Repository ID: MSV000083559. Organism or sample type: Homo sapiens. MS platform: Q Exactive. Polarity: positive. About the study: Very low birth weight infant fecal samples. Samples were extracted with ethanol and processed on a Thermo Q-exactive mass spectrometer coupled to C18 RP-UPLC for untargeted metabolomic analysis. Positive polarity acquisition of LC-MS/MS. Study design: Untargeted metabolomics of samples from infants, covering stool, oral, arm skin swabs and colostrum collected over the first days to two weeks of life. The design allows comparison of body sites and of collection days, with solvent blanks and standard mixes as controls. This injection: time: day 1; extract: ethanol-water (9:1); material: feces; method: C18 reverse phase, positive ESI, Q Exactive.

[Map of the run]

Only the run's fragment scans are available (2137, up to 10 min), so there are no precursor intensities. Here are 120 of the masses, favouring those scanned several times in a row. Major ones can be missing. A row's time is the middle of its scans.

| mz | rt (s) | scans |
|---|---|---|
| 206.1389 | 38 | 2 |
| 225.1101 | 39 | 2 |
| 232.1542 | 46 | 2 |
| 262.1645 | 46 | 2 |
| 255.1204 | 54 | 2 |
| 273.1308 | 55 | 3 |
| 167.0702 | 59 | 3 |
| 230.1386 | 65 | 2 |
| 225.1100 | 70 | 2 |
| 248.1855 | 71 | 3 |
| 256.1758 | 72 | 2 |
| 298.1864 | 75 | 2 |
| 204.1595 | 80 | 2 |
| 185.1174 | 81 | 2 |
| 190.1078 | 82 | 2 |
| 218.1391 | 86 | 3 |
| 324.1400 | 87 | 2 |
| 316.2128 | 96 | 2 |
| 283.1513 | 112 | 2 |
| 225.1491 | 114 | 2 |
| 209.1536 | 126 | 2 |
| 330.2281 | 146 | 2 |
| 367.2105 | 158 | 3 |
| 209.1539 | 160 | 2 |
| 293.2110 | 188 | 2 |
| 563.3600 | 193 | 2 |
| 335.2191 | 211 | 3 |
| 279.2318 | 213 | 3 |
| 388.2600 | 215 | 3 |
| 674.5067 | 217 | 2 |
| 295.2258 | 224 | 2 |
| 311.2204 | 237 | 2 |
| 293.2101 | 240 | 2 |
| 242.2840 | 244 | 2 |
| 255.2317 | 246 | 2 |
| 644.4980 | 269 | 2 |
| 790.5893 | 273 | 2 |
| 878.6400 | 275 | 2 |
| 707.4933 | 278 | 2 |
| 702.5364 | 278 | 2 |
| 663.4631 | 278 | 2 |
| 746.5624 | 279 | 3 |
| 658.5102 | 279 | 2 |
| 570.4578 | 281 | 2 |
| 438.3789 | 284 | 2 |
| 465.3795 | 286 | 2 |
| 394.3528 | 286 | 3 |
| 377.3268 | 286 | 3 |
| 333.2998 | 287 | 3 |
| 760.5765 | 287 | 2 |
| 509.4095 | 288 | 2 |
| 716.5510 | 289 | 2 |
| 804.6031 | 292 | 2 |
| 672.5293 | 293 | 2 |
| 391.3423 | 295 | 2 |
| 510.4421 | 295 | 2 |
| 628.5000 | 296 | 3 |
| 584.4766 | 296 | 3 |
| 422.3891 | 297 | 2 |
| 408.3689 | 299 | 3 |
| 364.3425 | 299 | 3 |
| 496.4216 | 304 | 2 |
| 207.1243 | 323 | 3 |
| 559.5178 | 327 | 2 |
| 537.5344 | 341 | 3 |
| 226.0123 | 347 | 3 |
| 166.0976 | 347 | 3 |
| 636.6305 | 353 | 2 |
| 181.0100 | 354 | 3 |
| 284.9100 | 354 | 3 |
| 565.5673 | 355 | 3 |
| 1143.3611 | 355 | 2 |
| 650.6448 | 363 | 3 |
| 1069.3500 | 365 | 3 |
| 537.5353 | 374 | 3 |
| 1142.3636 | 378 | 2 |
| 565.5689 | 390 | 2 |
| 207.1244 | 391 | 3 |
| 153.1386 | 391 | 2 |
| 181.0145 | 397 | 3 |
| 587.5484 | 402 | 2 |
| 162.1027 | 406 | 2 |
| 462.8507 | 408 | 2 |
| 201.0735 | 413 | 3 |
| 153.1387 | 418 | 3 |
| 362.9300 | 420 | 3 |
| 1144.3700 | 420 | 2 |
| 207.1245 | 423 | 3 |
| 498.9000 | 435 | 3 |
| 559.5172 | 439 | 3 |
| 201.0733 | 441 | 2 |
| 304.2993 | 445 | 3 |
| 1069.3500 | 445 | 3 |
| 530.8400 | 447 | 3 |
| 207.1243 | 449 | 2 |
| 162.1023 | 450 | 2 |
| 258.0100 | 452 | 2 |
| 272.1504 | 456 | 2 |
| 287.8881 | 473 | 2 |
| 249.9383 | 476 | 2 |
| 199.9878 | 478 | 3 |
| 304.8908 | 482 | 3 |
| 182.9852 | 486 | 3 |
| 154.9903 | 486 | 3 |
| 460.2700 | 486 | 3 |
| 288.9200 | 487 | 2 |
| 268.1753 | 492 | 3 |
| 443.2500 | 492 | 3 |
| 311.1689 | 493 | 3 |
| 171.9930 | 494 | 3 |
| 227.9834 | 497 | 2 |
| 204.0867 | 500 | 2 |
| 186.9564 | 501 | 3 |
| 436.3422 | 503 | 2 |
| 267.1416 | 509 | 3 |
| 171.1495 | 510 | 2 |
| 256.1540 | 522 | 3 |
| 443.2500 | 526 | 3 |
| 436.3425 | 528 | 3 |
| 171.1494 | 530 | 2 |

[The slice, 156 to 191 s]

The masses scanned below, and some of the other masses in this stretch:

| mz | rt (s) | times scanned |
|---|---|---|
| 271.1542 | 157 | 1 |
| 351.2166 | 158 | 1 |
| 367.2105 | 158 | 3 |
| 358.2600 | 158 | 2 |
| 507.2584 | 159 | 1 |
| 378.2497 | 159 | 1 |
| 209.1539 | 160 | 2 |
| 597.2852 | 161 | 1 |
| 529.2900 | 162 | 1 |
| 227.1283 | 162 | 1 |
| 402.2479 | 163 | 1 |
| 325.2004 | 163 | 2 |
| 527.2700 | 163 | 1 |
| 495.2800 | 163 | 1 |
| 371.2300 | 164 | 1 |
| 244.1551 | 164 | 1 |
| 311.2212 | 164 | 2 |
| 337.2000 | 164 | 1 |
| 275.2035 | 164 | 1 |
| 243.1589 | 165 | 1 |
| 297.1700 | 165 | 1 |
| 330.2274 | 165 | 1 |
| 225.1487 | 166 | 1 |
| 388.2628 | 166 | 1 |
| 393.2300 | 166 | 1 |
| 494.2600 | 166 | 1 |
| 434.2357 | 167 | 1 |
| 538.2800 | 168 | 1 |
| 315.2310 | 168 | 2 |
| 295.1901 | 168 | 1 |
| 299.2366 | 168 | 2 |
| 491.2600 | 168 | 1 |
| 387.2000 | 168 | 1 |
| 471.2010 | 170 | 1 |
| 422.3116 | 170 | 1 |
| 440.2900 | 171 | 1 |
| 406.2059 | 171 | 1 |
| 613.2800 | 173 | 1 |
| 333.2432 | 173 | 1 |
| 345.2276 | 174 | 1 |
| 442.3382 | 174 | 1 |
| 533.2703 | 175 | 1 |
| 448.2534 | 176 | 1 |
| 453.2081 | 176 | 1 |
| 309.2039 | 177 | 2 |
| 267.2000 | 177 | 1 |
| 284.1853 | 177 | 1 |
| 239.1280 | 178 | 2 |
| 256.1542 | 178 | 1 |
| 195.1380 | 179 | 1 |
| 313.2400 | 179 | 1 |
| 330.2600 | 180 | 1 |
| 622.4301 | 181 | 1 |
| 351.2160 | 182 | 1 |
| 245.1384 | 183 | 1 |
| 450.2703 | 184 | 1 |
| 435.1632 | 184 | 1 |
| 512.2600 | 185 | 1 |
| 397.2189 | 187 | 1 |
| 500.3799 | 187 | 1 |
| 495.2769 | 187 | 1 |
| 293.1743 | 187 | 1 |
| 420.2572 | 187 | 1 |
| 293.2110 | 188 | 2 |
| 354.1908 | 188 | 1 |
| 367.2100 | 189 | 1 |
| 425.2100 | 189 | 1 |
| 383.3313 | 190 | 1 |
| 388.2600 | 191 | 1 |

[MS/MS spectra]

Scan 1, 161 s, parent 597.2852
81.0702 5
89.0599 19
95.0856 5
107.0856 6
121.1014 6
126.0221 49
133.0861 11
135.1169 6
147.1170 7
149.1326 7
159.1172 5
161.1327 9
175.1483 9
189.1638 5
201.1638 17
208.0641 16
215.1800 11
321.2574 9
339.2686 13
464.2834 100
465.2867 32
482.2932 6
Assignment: Likely Taurochenodeoxycholic acid 3-sulfate, CC(CCC(=O)NCCS(=O)(=O)O)C1CCC2C3C(O)CC4CC(OS(=O)(=O)O)CCC4(C)C3CCC12C or a close isomer (C26H45NO9S2, [M+NH4]+). Estimated probability 0.78. Likely class: Steroids and steroid derivatives. A better scan would help confirm this.
Chance of each structure for C26H45NO9S2 [M+NH4]+:
Taurochenodeoxycholic acid 3-sulfate, CC(CCC(=O)NCCS(=O)(=O)O)C1CCC2C3C(O)CC4CC(OS(=O)(=O)O)CCC4(C)C3CCC12C, p=0.31
Taurochenodeoxycholic acid 7-sulfate, CC(CCC(=O)NCCS(=O)(=O)O)C1CCC2C3C(OS(=O)(=O)O)CC4CC(O)CCC4(C)C3CCC12C, p=0.10
taurodeoxycholic acid 3-sulfate, CC(CCC(=O)NCCS(=O)(=O)O)C1CCC2C3CCC4CC(OS(=O)(=O)O)CCC4(C)C3CC(O)C12C, p=0.07
something else, p=0.52
Fragment ions:
81.0702 C6H9+
89.0599 C4H9O2+
95.0856 C7H11+
107.0856 C8H11+
121.1014 C9H13+
126.0221 C2H8NO3S+
133.0861 C6H13O3+
135.1169 C10H15+
147.1170 C11H15+
149.1326 C11H17+
159.1172 C12H15+
161.1327 C12H17+
175.1483 C13H19+
189.1638 C14H21+
201.1638 C15H21+
208.0641 C7H14NO4S+
215.1800 C16H23+
339.2686 C24H35O+
464.2834 C22H42NO9+ (C4H7NS2 lost)

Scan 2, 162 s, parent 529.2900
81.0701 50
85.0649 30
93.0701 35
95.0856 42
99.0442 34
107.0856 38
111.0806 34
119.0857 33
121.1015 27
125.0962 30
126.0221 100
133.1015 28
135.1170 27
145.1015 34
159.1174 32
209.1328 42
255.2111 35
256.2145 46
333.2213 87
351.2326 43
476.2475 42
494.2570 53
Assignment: Ranked ion formulas (unconfirmed): C29H41N2O7+ 0.12. Small ions: 159.1174 C12H15+, 145.1015 C11H13+, 135.1170 C10H15+, 133.1015 C10H13+, 121.1015 C9H13+, 119.0857 C9H11+, 107.0856 C8H11+, 95.0856 C7H11+, 93.0701 C7H9+, 81.0701 C6H9+.

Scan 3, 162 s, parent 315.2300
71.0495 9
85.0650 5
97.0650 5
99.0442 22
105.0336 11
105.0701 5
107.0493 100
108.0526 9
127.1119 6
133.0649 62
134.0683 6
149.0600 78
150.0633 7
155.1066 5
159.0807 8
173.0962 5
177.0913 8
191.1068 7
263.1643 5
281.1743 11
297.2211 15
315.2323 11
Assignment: Tentative composition C21H31O2+. A better scan would help confirm this. Estimated probability 0.68.
Chance of each structure for C21H30O2 [M+H]+:
7-Dehydropregnenolone, CC(=O)C1CCC2C3=CC=C4CC(O)CCC4(C)C3CCC12C, p=0.17
something else, p=0.83
Fragment ions:
71.0495 C4H7O+
85.0650 C5H9O+
97.0650 C6H9O+
99.0442 C5H7O2+
105.0336 C7H5O+
105.0701 C8H9+
107.0493 C7H7O+
127.1119 C8H15O+ (C13H16O lost)
133.0649 C9H9O+ (C12H22O lost)
149.0600 C9H9O2+ (C12H22 lost)
155.1066 C9H15O2+ (C12H16 lost)
159.0807 C11H11O+ (C10H20O lost)
173.0962 C12H13O+ (C9H18O lost)
177.0913 C11H13O2+ (C10H18 lost)
191.1068 C12H15O2+ (C9H16 lost)
297.2211 C21H29O+ (H2O lost)
315.2323 C21H31O2+ (precursor)

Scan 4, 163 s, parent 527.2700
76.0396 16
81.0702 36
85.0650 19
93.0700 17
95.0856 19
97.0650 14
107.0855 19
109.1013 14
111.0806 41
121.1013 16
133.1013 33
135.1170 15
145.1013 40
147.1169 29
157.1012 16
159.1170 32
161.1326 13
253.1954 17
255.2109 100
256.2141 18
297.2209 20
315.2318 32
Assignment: Small ions: 161.1326 C12H17+, 159.1170 C12H15+, 157.1012 C12H13+, 147.1169 C11H15+, 145.1013 C11H13+, 135.1170 C10H15+, 133.1013 C10H13+, 121.1013 C9H13+, 109.1013 C8H13+, 107.0855 C8H11+, 95.0856 C7H11+, 93.0700 C7H9+, 81.0702 C6H9+, 76.0396 C2H6NO2+.

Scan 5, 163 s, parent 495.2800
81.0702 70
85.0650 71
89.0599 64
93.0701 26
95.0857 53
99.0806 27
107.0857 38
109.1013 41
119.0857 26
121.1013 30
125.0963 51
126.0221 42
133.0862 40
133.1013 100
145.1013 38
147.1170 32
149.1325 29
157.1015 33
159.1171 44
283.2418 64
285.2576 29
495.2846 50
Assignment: Tentative composition C27H43O6S+. Estimated probability 0.69.
Fragment ions:
81.0702 C6H9+
85.0650 C5H9O+
93.0701 C7H9+
95.0857 C7H11+
99.0806 C6H11O+
107.0857 C8H11+
109.1013 C8H13+
119.0857 C9H11+
121.1013 C9H13+
125.0963 C8H13O+
133.1013 C10H13+
145.1013 C11H13+
147.1170 C11H15+
149.1325 C11H17+
157.1015 C12H13+
159.1171 C12H15+
283.2418 C21H31+
285.2576 C21H33+

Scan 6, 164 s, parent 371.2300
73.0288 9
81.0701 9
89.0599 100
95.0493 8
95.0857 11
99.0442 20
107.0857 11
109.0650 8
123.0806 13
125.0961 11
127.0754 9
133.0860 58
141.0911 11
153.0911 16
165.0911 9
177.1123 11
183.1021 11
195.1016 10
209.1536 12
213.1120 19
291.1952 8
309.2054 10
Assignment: Likely Octaethylene glycol, OCCOCCOCCOCCOCCOCCOCCOCCO or a close isomer (C16H34O9, [M+H]+). Estimated probability 0.74.
Chance of each structure for C16H34O9 [M+H]+:
Octaethylene glycol, OCCOCCOCCOCCOCCOCCOCCOCCO, p=0.48
something else, p=0.52
Fragment ions:
73.0288 C3H5O2+
81.0701 C6H9+
89.0599 C4H9O2+
95.0493 C6H7O+
95.0857 C7H11+
99.0442 C5H7O2+
107.0857 C8H11+
109.0650 C7H9O+
123.0806 C8H11O+
125.0961 C8H13O+
127.0754 C7H11O2+
133.0860 C6H13O3+
141.0911 C8H13O2+
153.0911 C9H13O2+
165.0911 C10H13O2+
177.1123 C8H17O4+ (C8H18O5 lost)
183.1021 C10H15O3+
195.1016 C11H15O3+
209.1536 C13H21O2+

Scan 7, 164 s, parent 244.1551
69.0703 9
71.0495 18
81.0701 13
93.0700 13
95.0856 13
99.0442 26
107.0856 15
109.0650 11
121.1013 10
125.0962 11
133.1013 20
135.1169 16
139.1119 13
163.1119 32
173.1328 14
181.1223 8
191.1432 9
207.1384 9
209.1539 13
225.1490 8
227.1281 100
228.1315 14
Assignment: Ion C12H22NO4+, likely [M+NH4]+ of C12H18O4; structure open. Estimated probability 0.90.
Fragment ions:
69.0703 C5H9+ (C7H13NO4 lost)
71.0495 C4H7O+ (C8H15NO3 lost)
81.0701 C6H9+ (C6H13NO4 lost)
93.0700 C7H9+ (C5H13NO4 lost)
95.0856 C7H11+ (C5H11NO4 lost)
99.0442 C5H7O2+ (C7H15NO2 lost)
107.0856 C8H11+ (C4H11NO4 lost)
109.0650 C7H9O+ (C5H13NO3 lost)
121.1013 C9H13+ (C3H9NO4 lost)
125.0962 C8H13O+ (C4H9NO3 lost)
133.1013 C10H13+
135.1169 C10H15+ (C2H7NO4 lost)
139.1119 C9H15O+ (C3H7NO3 lost)
163.1119 C11H15O+
181.1223 C11H17O2+ (CH5NO2 lost)
227.1281 C12H19O4+ (NH3 lost)

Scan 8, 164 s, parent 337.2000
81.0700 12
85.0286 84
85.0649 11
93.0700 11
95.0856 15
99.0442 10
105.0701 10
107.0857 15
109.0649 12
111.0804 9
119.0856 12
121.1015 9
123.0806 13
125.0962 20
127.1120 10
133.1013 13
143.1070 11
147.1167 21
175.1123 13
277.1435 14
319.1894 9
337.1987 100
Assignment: Tentative composition C19H29O5+. This ion alone may not settle the call. Estimated probability 0.73.
Fragment ions:
81.0700 C6H9+
85.0286 C4H5O2+
85.0649 C5H9O+
93.0700 C7H9+
95.0856 C7H11+
99.0442 C5H7O2+
105.0701 C8H9+
107.0857 C8H11+
109.0649 C7H9O+
111.0804 C7H11O+
119.0856 C9H11+
121.1015 C9H13+
123.0806 C8H11O+
125.0962 C8H13O+
127.1120 C8H15O+
133.1013 C10H13+
143.1070 C8H15O2+ (C11H14O3 lost)
147.1167 C11H15+ (C8H14O5 lost)
175.1123 C12H15O+ (C7H14O4 lost)
277.1435 C16H21O4+ (C3H8O lost)
319.1894 C19H27O4+ (H2O lost)
337.1987 C19H29O5+ (precursor)

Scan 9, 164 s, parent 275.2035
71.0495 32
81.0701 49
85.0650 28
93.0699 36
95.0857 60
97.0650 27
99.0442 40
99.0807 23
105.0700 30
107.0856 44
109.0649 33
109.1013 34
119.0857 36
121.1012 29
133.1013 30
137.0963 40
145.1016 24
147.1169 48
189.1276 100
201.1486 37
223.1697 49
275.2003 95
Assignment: Small ions: 71.0495 C4H7O+.

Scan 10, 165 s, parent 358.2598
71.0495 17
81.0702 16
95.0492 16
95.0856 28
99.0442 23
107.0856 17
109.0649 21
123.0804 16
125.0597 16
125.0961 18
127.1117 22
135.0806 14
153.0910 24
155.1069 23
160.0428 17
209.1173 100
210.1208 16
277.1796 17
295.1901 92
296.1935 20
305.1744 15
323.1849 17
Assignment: Ion C19H36NO5+, likely [M+NH4]+ of C19H32O5; structure open. A better scan would help confirm this. Estimated probability 0.81.
Fragment ions:
71.0495 C4H7O+
81.0702 C6H9+
95.0492 C6H7O+
95.0856 C7H11+
99.0442 C5H7O2+
107.0856 C8H11+
109.0649 C7H9O+
123.0804 C8H11O+
125.0597 C7H9O2+
125.0961 C8H13O+
127.1117 C8H15O+
135.0806 C9H11O+
153.0910 C9H13O2+
155.1069 C9H15O2+
277.1796 C17H25O3+
295.1901 C17H27O4+

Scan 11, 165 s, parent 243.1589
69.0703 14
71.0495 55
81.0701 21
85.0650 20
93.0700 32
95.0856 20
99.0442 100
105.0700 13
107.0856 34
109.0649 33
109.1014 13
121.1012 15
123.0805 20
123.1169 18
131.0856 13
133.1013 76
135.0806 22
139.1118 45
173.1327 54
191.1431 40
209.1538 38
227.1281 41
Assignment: Ion C13H23O4+, likely [M+H]+ of C13H22O4; structure open. Estimated probability 0.89.
Fragment ions:
69.0703 C5H9+ (C8H14O4 lost)
71.0495 C4H7O+ (C9H16O3 lost)
81.0701 C6H9+ (C7H14O4 lost)
85.0650 C5H9O+ (C8H14O3 lost)
93.0700 C7H9+ (C6H14O4 lost)
95.0856 C7H11+ (C6H12O4 lost)
99.0442 C5H7O2+ (C8H16O2 lost)
105.0700 C8H9+
107.0856 C8H11+ (C5H12O4 lost)
109.0649 C7H9O+ (C6H14O3 lost)
109.1014 C8H13+ (C5H10O4 lost)
121.1012 C9H13+ (C4H10O4 lost)
123.0805 C8H11O+ (C5H12O3 lost)
123.1169 C9H15+ (C4H8O4 lost)
131.0856 C10H11+
133.1013 C10H13+
139.1118 C9H15O+ (C4H8O3 lost)
227.1281 C12H19O4+ (CH4 lost)

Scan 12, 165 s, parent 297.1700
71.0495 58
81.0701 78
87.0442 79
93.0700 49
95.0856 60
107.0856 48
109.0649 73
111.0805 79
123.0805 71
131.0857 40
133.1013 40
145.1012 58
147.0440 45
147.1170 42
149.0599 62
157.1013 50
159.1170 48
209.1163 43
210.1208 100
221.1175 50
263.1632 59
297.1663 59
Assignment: Small ions: 159.1170 C12H15+, 147.1170 C11H15+, 145.1012 C11H13+, 133.1013 C10H13+, 131.0857 C10H11+, 107.0856 C8H11+, 95.0856 C7H11+, 93.0700 C7H9+, 87.0442 C4H7O2+, 81.0701 C6H9+, 71.0495 C4H7O+.

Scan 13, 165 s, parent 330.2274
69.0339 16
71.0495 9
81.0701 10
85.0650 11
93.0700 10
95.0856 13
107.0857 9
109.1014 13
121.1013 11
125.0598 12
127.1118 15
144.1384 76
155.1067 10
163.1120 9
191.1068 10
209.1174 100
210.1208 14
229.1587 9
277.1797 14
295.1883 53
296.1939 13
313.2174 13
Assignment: Ion formula C17H32NO5+; adduct and structure open.

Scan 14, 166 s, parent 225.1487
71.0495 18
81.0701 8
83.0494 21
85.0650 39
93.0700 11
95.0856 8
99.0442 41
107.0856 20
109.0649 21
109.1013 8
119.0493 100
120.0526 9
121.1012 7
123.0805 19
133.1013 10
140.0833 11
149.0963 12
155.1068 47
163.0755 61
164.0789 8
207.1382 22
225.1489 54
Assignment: Appears at about the same time as scan 11, and together they fit one molecule, C13H22O4, as [M+H]+ there and [M+H-H2O]+ here. The ion is then C13H21O3+.
Fragment ions:
71.0495 C4H7O+ (C9H14O2 lost)
81.0701 C6H9+ (C7H12O3 lost)
83.0494 C5H7O+ (C8H14O2 lost)
85.0650 C5H9O+ (C8H12O2 lost)
93.0700 C7H9+ (C6H12O3 lost)
95.0856 C7H11+ (C6H10O3 lost)
99.0442 C5H7O2+ (C8H14O lost)
107.0856 C8H11+ (C5H10O3 lost)
109.0649 C7H9O+ (C6H12O2 lost)
109.1013 C8H13+ (C5H8O3 lost)
119.0493 C8H7O+
121.1012 C9H13+ (C4H8O3 lost)
123.0805 C8H11O+ (C5H10O2 lost)
133.1013 C10H13+ (C3H8O3 lost)
149.0963 C10H13O+ (C3H8O2 lost)
155.1068 C9H15O2+ (C4H6O lost)
163.0755 C10H11O2+
207.1382 C13H19O2+ (H2O lost)
225.1489 C13H21O3+ (precursor)

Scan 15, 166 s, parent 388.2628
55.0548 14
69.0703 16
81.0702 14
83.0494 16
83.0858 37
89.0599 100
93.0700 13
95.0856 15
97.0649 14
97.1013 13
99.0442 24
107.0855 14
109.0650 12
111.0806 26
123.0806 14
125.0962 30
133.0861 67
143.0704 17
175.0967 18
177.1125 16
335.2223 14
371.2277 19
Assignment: Small ions: 107.0855 C8H11+, 97.1013 C7H13+, 95.0856 C7H11+, 93.0700 C7H9+, 89.0599 C4H9O2+, 83.0858 C6H11+, 81.0702 C6H9+, 69.0703 C5H9+, 55.0548 C4H7+. Often a marker: 89.0599 (polyethylene glycol unit); isomers are possible.

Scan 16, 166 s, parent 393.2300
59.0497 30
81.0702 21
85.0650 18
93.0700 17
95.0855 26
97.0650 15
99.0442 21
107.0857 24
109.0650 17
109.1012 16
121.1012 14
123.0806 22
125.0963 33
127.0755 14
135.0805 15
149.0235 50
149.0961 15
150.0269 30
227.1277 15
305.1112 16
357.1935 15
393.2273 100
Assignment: Tentative composition C22H33O6+. A better scan would help confirm this. Estimated probability 0.66.
Fragment ions:
59.0497 C3H7O+
81.0702 C6H9+
85.0650 C5H9O+
93.0700 C7H9+
95.0855 C7H11+
97.0650 C6H9O+
99.0442 C5H7O2+
107.0857 C8H11+
109.0650 C7H9O+
109.1012 C8H13+
121.1012 C9H13+
123.0806 C8H11O+
125.0963 C8H13O+
127.0755 C7H11O2+
135.0805 C9H11O+
149.0235 C8H5O3+
149.0961 C10H13O+
227.1277 C12H19O4+ (C10H14O2 lost)
393.2273 C22H33O6+ (precursor)

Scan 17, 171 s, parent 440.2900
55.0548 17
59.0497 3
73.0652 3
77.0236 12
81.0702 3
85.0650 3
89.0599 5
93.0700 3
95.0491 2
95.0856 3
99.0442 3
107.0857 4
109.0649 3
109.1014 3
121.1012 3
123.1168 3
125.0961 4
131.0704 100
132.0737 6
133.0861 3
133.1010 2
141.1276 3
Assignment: Ranked ion formulas (unconfirmed): C26H38N3O3+ 0.20. Small ions: 77.0236 C2H5O3+, 55.0548 C4H7+.

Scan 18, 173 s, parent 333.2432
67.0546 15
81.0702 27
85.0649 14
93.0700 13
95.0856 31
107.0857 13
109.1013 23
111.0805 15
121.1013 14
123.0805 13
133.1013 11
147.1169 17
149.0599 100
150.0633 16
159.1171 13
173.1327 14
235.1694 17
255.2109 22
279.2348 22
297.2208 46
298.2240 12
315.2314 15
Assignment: Tentative composition C21H33O3+. A better scan would help confirm this. Estimated probability 0.89.
Fragment ions:
67.0546 C5H7+
81.0702 C6H9+
85.0649 C5H9O+
93.0700 C7H9+
95.0856 C7H11+
107.0857 C8H11+
109.1013 C8H13+
111.0805 C7H11O+
121.1013 C9H13+
123.0805 C8H11O+
133.1013 C10H13+
147.1169 C11H15+ (C10H18O3 lost)
149.0599 C9H9O2+ (C12H24O lost)
159.1171 C12H15+ (C9H18O3 lost)
173.1327 C13H17+ (C8H16O3 lost)
235.1694 C15H23O2+ (C6H10O lost)
255.2109 C19H27+ (C2H6O3 lost)
297.2208 C21H29O+ (2 H2O lost)
315.2314 C21H31O2+ (H2O lost)

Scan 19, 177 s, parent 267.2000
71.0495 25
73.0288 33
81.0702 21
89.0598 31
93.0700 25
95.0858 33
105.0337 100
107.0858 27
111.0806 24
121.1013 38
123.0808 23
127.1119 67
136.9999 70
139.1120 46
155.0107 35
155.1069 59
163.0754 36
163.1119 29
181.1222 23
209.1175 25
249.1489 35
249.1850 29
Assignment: Not annotated.

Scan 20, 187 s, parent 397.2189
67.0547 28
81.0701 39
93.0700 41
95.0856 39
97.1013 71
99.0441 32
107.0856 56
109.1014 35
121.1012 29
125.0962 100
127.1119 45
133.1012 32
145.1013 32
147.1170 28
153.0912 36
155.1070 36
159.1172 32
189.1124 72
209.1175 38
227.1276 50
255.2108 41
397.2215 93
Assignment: Tentative composition C19H34NaO7+. This ion alone may not settle the call. Estimated probability 0.76.
Fragment ions:
67.0547 C5H7+
81.0701 C6H9+
93.0700 C7H9+
95.0856 C7H11+
97.1013 C7H13+
99.0441 C5H7O2+
107.0856 C8H11+
109.1014 C8H13+
121.1012 C9H13+
125.0962 C8H13O+
127.1119 C8H15O+
133.1012 C10H13+
145.1013 C11H13+
147.1170 C11H15+
153.0912 C9H13O2+
155.1070 C9H15O2+
159.1172 C12H15+
189.1124 C9H17O4+
209.1175 C12H17O3+
227.1276 C12H19O4+ (C7H15NaO3 lost)
397.2215 C19H34NaO7+ (precursor)

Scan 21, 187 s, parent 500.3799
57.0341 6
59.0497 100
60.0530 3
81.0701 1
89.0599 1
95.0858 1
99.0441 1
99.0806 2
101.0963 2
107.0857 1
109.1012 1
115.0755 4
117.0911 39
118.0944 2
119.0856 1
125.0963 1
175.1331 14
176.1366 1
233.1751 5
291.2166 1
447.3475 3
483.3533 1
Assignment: Likely PPG (8), CC(O)COC(C)COC(C)COC(C)COC(C)COC(C)COC(C)COC(C)CO (C24H50O9, [M+NH4]+). Estimated probability 0.72. Likely class: Organooxygen compounds.
Chance of each structure for C24H50O9 [M+NH4]+:
PPG (8), CC(O)COC(C)COC(C)COC(C)COC(C)COC(C)COC(C)COC(C)CO, p=0.72
CC(O)COC(C)COC(C)COC(C)COCC(C)OCC(C)OCC(C)OCC(C)O, p=0.06
something else, p=0.22
Fragment ions:
57.0341 C3H5O+
59.0497 C3H7O+
115.0755 C6H11O2+
117.0911 C6H13O2+
175.1331 C9H19O3+
233.1751 C12H25O4+

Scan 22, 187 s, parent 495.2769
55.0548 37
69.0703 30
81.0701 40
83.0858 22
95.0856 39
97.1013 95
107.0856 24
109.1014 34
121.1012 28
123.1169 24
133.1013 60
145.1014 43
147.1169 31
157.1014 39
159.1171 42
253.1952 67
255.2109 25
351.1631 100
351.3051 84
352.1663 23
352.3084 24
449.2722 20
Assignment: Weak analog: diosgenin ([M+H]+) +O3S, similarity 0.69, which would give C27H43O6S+. Ranked ion formulas (unconfirmed): C27H43O6S+ 0.54. Assuming C27H43O6S+: fragment formulas: 449.2722 C26H41O4S+, 351.3051 C26H39+, 351.1631 C19H27O4S+, 255.2109 C19H27+, 253.1952 C19H25+, 159.1171 C12H15+, 157.1014 C12H13+, 147.1169 C11H15+, 145.1014 C11H13+, 133.1013 C10H13+, 123.1169 C9H15+, 121.1012 C9H13+, 109.1014 C8H13+, 107.0856 C8H11+, 97.1013 C7H13+, 95.0856 C7H11+, 83.0858 C6H11+, 81.0701 C6H9+, 69.0703 C5H9+, 55.0548 C4H7+. Mass differences fit CH2O2 to 449.2722.

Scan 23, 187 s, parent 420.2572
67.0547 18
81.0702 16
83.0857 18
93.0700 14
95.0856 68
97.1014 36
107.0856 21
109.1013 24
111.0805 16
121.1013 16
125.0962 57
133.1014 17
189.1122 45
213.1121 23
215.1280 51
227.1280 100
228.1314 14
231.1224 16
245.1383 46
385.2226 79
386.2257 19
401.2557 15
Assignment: Tentative composition C20H38NO8+. A better scan would help confirm this. Estimated probability 0.72.
Fragment ions:
67.0547 C5H7+
81.0702 C6H9+
83.0857 C6H11+
93.0700 C7H9+
95.0856 C7H11+
97.1014 C7H13+
107.0856 C8H11+
109.1013 C8H13+
111.0805 C7H11O+
121.1013 C9H13+
125.0962 C8H13O+
133.1014 C10H13+
189.1122 C9H17O4+
213.1121 C11H17O4+
215.1280 C11H19O4+
227.1280 C12H19O4+ (C8H19NO4 lost)
231.1224 C11H19O5+ (C9H19NO3 lost)
245.1383 C12H21O5+ (C8H17NO3 lost)
385.2226 C20H33O7+ (H2O + NH3 lost)

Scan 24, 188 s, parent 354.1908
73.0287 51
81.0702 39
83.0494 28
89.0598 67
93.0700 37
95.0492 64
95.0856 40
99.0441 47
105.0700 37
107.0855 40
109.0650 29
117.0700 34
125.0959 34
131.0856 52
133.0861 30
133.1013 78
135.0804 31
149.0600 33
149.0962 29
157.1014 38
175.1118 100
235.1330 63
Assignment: Ion C18H28NO6+, likely [M+NH4]+ of C18H24O6; structure open. Estimated probability 0.73.
Fragment ions:
73.0287 C3H5O2+
81.0702 C6H9+
83.0494 C5H7O+
89.0598 C4H9O2+
93.0700 C7H9+
95.0492 C6H7O+
95.0856 C7H11+
99.0441 C5H7O2+
105.0700 C8H9+
107.0855 C8H11+
109.0650 C7H9O+
117.0700 C9H9+
125.0959 C8H13O+
131.0856 C10H11+
133.0861 C6H13O3+
133.1013 C10H13+
135.0804 C9H11O+
149.0600 C9H9O2+
149.0962 C10H13O+
157.1014 C12H13+ (C6H15NO6 lost)
175.1118 C12H15O+ (C6H13NO5 lost)
235.1330 C14H19O3+ (C4H9NO3 lost)

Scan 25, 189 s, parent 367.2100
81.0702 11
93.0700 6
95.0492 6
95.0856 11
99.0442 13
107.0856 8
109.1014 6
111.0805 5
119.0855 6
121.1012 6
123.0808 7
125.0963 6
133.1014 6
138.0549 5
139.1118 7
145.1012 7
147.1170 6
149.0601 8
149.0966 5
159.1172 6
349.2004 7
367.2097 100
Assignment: Ion C20H31O6+, likely [M+H]+ of C20H30O6; structure open. A better scan would help confirm this. Estimated probability 0.73.
Fragment ions:
81.0702 C6H9+
93.0700 C7H9+
95.0492 C6H7O+
95.0856 C7H11+
99.0442 C5H7O2+
107.0856 C8H11+
109.1014 C8H13+
111.0805 C7H11O+
119.0855 C9H11+
121.1012 C9H13+
123.0808 C8H11O+
125.0963 C8H13O+
133.1014 C10H13+
139.1118 C9H15O+
145.1012 C11H13+
147.1170 C11H15+
149.0601 C9H9O2+
149.0966 C10H13O+
159.1172 C12H15+
349.2004 C20H29O5+ (H2O lost)
367.2097 C20H31O6+ (precursor)

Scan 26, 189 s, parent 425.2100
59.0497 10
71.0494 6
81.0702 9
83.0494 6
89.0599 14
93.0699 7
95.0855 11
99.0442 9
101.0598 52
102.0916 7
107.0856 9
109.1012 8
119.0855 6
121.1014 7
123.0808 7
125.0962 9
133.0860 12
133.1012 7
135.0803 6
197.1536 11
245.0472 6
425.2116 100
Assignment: Ranked ion formulas (unconfirmed): C21H33N2O5S+ 0.20. Small ions: 133.1012 C10H13+, 121.1014 C9H13+, 119.0855 C9H11+, 109.1012 C8H13+, 107.0856 C8H11+, 95.0855 C7H11+, 93.0699 C7H9+, 89.0599 C4H9O2+, 81.0702 C6H9+, 59.0497 C3H7O+. Often a marker: 89.0599 (polyethylene glycol unit); isomers are possible.

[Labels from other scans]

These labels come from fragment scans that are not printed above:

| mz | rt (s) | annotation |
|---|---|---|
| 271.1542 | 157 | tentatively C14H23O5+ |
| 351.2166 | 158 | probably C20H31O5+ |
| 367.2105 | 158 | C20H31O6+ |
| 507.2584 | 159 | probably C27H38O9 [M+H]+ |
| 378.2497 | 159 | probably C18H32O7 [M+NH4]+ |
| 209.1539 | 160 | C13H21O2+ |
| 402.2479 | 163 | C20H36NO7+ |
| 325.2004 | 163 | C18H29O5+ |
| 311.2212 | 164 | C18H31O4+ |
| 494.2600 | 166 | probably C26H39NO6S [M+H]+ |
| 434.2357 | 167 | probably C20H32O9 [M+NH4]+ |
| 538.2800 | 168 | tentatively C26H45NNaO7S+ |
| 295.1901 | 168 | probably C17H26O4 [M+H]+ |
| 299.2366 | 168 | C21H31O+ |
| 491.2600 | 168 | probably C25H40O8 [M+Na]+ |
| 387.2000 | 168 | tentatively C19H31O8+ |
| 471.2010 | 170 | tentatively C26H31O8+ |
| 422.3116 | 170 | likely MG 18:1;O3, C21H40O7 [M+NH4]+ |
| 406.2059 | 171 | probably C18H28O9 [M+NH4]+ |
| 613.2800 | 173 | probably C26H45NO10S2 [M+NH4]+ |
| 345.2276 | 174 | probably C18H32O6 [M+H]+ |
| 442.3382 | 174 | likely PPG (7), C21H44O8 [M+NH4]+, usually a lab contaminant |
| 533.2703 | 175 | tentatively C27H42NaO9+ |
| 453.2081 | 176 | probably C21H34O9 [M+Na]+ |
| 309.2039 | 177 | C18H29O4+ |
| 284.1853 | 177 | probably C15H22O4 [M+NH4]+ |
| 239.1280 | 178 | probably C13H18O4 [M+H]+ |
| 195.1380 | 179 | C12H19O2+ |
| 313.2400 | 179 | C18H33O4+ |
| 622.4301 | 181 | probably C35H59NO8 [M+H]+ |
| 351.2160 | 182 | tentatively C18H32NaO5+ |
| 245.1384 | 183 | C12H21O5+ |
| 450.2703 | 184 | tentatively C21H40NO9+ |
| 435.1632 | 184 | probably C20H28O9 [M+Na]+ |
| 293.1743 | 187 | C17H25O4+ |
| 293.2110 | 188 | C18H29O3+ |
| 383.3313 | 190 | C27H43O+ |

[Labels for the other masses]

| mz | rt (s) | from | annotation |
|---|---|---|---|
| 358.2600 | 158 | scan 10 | probably C19H32O5 [M+NH4]+ |
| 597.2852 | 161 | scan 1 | likely Taurochenodeoxycholic acid 3-sulfate or an isomer, C26H45NO9S2 [M+NH4]+ |
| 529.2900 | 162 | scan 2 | not assigned |
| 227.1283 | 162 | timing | probably [M+H]+ of the molecule that gives 244.1551 (C12H18O4) |
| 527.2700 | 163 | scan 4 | not assigned |
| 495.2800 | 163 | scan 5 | tentatively C27H43O6S+ |
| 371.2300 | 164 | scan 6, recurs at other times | likely Octaethylene glycol or an isomer, C16H34O9 [M+H]+, usually a lab contaminant (perhaps background, or a peak's tail) |
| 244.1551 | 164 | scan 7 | probably C12H18O4 [M+NH4]+ |
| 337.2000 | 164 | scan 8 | tentatively C19H29O5+ |
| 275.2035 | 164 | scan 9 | not assigned |
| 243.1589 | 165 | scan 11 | probably C13H22O4 [M+H]+ |
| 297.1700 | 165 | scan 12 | not assigned |
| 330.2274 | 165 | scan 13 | probably C17H32NO5+ |
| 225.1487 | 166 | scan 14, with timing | probably [M+H-H2O]+ of the molecule that gives 243.1589 (C13H22O4) |
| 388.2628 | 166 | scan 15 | not assigned |
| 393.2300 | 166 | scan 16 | tentatively C22H33O6+ |
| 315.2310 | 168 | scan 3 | tentatively C21H31O2+ |
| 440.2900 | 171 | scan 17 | not assigned |
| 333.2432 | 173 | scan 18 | tentatively C21H33O3+ |
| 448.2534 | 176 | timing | probably [M+NH4]+ of the molecule that gives 453.2081 (C21H34O9) |
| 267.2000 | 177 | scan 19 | not assigned |
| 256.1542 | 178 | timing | probably [M+NH4]+ of the molecule that gives 239.1280 (C13H18O4) |
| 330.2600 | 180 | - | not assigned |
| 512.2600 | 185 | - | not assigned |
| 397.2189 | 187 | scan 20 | tentatively C19H34NaO7+ |
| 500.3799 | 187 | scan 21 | likely PPG (8), C24H50O9 [M+NH4]+, usually a lab contaminant |
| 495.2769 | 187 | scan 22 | not assigned |
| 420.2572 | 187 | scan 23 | tentatively C20H38NO8+ |
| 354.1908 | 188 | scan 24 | probably C18H24O6 [M+NH4]+ |
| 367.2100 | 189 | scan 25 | probably C20H30O6 [M+H]+ |
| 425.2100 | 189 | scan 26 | not assigned |
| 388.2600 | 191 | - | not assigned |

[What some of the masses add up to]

- At 164 s, 2 masses probably come from one molecule, C12H18O4: 244.1551 [M+NH4]+ and 227.1283 [M+H]+.
- At 165 s, 2 masses probably come from one molecule, C13H22O4: 243.1589 [M+H]+ and 225.1487 [M+H-H2O]+.
- At 176 s, 2 masses probably come from one molecule, C21H34O9: 453.2081 [M+Na]+ and 448.2534 [M+NH4]+.
- At 178 s, 2 masses probably come from one molecule, C13H18O4: 239.1280 [M+H]+ and 256.1542 [M+NH4]+.